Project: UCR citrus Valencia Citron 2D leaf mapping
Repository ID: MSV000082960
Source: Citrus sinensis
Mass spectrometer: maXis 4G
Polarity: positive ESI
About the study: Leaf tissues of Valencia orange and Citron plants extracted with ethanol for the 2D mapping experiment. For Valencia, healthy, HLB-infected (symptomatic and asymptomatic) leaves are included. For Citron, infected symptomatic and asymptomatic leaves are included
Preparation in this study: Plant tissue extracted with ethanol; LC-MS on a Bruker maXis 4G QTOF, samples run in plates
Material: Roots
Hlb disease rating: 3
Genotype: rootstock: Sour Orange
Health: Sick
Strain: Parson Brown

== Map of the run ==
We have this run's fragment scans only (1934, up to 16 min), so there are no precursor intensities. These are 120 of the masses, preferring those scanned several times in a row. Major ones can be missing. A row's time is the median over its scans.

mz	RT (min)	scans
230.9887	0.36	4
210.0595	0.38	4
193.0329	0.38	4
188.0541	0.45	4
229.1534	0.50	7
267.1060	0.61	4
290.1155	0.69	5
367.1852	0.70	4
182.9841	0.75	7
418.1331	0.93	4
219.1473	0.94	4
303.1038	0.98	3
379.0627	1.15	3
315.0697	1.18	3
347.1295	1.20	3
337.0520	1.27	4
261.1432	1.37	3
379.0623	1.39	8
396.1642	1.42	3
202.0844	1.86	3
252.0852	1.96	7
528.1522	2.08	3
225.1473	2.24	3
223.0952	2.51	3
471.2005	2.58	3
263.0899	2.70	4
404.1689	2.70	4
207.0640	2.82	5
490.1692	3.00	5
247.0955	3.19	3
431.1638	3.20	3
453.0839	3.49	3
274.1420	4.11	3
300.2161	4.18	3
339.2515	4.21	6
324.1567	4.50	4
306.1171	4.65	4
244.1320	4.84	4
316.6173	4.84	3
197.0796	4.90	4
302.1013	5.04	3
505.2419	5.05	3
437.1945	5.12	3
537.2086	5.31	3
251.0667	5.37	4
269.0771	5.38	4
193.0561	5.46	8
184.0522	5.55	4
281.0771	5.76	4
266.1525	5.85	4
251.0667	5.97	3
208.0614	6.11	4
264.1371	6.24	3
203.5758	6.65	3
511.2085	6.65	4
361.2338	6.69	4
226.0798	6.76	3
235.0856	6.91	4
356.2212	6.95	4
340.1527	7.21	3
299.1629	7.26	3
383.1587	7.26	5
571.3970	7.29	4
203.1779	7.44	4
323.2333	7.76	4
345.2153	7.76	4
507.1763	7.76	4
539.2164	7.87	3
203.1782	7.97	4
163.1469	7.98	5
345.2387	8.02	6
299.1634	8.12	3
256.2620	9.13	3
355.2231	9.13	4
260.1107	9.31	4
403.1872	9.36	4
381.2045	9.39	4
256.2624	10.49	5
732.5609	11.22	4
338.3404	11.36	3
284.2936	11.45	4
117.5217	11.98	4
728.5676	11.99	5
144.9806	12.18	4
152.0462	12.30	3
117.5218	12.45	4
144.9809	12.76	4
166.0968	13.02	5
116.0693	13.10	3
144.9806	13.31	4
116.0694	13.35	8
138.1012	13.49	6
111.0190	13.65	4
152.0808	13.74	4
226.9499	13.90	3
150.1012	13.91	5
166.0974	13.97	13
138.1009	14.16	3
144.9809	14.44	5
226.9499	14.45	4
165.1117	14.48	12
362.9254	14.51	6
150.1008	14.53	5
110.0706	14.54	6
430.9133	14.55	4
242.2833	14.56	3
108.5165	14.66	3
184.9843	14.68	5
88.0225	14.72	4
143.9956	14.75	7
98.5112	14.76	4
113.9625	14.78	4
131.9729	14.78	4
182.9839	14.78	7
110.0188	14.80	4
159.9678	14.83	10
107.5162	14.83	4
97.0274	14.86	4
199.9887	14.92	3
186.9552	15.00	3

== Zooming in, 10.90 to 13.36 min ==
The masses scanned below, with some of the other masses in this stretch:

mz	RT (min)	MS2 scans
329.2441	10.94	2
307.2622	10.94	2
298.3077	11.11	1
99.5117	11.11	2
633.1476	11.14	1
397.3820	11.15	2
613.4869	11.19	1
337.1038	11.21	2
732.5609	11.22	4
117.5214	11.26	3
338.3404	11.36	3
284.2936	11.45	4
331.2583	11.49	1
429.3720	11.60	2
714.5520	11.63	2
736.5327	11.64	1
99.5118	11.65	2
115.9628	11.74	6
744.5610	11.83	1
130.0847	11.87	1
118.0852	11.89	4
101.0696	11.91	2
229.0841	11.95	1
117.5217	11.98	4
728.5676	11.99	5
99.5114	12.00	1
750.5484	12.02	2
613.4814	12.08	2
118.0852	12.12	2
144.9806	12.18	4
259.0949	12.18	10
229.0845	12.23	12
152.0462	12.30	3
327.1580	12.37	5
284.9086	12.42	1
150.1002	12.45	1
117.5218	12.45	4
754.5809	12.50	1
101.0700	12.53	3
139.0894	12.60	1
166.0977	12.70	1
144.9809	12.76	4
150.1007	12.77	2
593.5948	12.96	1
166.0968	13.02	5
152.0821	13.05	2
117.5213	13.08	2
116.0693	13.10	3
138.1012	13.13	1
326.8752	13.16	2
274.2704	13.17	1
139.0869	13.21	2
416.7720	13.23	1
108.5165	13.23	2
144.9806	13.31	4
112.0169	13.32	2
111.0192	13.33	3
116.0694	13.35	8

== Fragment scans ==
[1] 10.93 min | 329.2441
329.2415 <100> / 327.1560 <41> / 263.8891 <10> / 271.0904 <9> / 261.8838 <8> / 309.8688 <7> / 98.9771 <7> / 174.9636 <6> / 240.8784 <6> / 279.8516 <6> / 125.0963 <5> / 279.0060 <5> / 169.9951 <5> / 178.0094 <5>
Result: Composition C20H34NaO2+; not identified further. Another ion of the same compound would help confirm this.

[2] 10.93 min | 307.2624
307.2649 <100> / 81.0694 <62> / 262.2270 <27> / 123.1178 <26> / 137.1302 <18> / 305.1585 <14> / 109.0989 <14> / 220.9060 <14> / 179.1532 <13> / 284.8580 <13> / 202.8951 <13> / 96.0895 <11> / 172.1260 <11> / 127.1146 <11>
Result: By mass alone: 81.0694 C6H9+. Formula: undetermined. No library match.

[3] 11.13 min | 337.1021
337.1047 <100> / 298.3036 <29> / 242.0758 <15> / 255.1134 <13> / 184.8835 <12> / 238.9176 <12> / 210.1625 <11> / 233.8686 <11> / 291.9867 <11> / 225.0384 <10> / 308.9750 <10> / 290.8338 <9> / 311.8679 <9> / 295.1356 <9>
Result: Best ion formula, uncertain: C18H18NaO5+. This scan alone may not settle the call. Some main peaks are unassigned, so the spectrum may be mixed.

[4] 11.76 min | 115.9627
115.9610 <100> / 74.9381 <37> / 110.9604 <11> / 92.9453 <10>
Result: Likely inorganic or metal-containing ion.

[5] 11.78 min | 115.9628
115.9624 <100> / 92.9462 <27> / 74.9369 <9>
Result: Likely inorganic or metal-containing ion. This scan alone may not settle the call.

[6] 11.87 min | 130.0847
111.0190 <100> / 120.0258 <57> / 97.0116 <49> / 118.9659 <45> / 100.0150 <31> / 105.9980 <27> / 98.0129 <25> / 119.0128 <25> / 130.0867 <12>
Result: Best ion formula, uncertain: C6H12NO2+. This scan alone may not settle the call. Some main peaks are unassigned, so the spectrum may be mixed.

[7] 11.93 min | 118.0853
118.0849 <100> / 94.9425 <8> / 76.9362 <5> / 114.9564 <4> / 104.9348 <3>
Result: Composition C5H12NO2+; not identified further.

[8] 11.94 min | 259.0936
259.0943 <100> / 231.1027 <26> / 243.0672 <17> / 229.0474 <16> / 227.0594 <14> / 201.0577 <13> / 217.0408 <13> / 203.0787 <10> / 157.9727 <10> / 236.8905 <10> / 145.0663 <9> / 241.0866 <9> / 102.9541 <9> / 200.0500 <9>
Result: Composition C15H15O4+; not identified further. This scan alone may not settle the call.

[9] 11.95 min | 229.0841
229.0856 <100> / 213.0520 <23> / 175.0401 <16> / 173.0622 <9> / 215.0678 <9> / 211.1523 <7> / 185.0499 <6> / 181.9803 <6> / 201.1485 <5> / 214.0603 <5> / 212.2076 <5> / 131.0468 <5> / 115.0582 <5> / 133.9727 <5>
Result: Composition C14H13O3+; not identified further.

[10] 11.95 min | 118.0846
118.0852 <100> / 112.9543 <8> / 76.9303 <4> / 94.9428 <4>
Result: Best ion formula, uncertain: C5H12NO2+. This scan alone may not settle the call.

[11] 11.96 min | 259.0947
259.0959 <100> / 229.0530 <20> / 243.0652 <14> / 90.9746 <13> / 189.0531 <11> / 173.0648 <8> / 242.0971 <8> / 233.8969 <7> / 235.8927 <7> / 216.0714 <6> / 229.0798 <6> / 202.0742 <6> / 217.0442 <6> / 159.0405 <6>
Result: Best ion formula, uncertain: C15H15O4+.

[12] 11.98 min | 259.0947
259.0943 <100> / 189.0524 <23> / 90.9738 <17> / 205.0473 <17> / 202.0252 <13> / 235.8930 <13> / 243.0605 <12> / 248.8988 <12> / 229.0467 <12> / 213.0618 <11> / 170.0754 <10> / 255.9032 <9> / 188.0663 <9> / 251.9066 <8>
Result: Best ion formula, uncertain: C15H15O4+.

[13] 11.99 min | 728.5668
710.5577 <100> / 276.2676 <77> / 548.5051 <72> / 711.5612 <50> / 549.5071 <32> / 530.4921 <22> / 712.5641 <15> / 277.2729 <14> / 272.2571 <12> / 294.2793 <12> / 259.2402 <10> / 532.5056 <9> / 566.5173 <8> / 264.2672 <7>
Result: Composition C41H78NO9+; not identified further. Class: Sphingolipids.
Fragment ions:
- m/z 532.5056 C35H66NO2+ (C6H12O7 lost)
- m/z 530.4921 C35H64NO2+ (C6H14O7 lost)
- m/z 294.2793 C19H36NO+
- m/z 276.2676 C19H34N+
- m/z 272.2571 C16H34NO2+
- m/z 264.2672 C18H34N+
- m/z 259.2402 C19H31+

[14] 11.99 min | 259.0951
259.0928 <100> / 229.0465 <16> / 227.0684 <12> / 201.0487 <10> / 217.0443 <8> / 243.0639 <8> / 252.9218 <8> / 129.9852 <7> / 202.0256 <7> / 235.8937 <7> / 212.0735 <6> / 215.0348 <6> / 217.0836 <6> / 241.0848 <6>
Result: Composition C15H15O4+; not identified further.

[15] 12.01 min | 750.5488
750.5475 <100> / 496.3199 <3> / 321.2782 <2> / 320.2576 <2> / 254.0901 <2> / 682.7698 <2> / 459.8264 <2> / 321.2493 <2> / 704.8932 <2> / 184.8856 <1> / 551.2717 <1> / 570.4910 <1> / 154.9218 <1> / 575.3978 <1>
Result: Composition C41H77NNaO9+; not identified further. Another ion of the same compound would help confirm this.

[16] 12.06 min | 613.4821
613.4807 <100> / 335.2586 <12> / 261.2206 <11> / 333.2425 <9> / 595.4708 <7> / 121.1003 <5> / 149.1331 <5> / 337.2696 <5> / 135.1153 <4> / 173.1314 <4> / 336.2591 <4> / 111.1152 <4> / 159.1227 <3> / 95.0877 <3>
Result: Best ion formula, uncertain: C39H65O5+.

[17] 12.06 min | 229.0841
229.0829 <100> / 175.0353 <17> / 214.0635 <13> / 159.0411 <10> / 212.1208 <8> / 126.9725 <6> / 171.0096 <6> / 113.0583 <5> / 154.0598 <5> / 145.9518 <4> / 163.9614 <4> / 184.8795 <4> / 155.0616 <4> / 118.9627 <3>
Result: Composition C14H13O3+; not identified further. This scan alone may not settle the call.

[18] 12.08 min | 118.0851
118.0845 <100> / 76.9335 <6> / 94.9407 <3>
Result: Best ion formula, uncertain: C5H12NO2+. This scan alone may not settle the call.

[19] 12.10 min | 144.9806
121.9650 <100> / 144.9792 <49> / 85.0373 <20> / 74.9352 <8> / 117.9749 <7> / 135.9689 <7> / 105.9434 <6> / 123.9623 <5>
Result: Likely inorganic or metal-containing ion.

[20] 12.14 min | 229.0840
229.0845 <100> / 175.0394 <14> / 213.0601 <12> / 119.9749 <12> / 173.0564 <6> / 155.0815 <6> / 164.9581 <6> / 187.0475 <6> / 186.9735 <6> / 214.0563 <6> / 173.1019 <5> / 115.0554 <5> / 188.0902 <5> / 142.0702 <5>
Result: Composition C14H13O3+; not identified further. This scan alone may not settle the call.

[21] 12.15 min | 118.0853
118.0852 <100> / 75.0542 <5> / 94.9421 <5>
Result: Best ion formula, uncertain: C5H12NO2+. This scan alone may not settle the call.

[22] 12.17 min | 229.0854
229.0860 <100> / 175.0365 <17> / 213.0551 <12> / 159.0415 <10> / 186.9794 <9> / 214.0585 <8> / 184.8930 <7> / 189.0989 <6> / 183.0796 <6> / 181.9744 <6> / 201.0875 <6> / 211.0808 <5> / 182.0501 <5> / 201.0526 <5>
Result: C14H13O3+; most likely C14H12O3 as [M+H]+. No structure assigned.

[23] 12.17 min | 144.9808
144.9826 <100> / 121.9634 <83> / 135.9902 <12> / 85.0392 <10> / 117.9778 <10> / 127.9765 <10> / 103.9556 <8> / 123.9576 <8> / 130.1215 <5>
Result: Likely inorganic or metal-containing ion.

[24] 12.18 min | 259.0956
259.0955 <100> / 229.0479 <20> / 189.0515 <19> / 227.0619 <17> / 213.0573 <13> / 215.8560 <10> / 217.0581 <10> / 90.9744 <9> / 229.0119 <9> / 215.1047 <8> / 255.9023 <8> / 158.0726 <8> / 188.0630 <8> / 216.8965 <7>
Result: C15H15O4+; most likely C15H14O4 as [M+H]+. No structure assigned.

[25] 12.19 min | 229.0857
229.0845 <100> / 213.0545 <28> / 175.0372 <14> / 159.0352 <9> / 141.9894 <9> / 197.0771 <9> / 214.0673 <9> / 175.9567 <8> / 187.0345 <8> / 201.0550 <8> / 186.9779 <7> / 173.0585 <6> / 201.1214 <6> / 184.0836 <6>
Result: Best ion formula, uncertain: C14H13O3+.

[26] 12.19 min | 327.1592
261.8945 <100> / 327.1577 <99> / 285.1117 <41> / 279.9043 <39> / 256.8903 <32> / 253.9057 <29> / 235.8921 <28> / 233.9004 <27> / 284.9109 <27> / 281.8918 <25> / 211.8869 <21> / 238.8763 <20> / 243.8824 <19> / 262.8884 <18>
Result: Best ion formula, uncertain: C20H23O4+. This scan alone may not settle the call. Some main peaks are unassigned, so the spectrum may be mixed.

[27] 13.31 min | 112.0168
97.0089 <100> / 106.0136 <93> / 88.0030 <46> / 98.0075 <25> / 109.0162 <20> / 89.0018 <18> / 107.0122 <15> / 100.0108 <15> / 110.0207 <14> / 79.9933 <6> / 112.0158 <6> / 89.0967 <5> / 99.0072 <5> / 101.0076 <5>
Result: By mass alone: 99.0072 C4H3O3+. Formula: undetermined. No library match.

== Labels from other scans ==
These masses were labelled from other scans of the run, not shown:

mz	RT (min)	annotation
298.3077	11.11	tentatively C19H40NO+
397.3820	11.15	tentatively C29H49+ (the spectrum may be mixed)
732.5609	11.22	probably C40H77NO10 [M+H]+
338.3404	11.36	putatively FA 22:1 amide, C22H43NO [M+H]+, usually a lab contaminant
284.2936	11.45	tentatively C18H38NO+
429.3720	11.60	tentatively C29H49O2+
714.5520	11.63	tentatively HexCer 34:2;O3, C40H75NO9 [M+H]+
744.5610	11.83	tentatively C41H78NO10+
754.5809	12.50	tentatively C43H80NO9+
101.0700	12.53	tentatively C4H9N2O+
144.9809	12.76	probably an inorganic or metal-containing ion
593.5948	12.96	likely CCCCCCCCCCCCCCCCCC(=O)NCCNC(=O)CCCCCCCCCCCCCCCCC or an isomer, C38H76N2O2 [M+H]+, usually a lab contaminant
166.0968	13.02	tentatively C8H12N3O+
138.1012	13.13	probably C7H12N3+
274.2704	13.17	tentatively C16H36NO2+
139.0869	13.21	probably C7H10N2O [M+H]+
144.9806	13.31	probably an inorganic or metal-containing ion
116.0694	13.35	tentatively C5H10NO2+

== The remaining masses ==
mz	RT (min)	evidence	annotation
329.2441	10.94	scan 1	probably C20H34NaO2+
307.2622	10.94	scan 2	unknown
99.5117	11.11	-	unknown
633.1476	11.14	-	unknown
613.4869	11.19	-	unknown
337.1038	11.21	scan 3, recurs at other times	tentatively C18H18NaO5+ (the spectrum may be mixed) (perhaps background, or a peak's tail)
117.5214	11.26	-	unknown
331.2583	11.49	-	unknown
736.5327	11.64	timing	probably [M+Na]+ of the molecule that gives 714.5520 (tentatively HexCer 34:2;O3)
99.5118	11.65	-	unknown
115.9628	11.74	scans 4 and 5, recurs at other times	probably an inorganic or metal-containing ion (perhaps background, or a peak's tail)
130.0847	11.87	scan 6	tentatively C6H12NO2+ (the spectrum may be mixed)
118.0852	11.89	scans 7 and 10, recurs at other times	probably C5H12NO2+ (perhaps background, or a peak's tail)
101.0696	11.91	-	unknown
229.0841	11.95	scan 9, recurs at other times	probably C14H13O3+ (perhaps background, or a peak's tail)
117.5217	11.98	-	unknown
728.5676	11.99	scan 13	C41H78NO9+
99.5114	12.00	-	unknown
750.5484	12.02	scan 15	probably C41H77NNaO9+
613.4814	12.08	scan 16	tentatively C39H65O5+
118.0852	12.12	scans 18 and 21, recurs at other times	tentatively C5H12NO2+ (perhaps background, or a peak's tail)
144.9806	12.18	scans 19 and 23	probably an inorganic or metal-containing ion
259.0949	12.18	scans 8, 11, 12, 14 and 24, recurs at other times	probably C15H14O4 [M+H]+ (perhaps background, or a peak's tail)
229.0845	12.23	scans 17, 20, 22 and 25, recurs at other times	probably C14H12O3 [M+H]+ (perhaps background, or a peak's tail)
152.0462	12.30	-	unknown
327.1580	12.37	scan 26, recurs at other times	tentatively C20H23O4+ (the spectrum may be mixed) (perhaps background, or a peak's tail)
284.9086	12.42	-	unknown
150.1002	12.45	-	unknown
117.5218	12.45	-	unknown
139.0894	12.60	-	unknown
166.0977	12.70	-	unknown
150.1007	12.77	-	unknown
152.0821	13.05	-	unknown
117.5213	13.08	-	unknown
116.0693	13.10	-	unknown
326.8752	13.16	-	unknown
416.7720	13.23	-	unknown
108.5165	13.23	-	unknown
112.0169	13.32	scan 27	unknown
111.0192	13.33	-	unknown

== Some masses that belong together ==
- At 11.63 min, 2 masses probably come from one molecule, tentatively HexCer 34:2;O3 (C40H75NO9): 714.5520 [M+H]+ and 736.5327 [M+Na]+.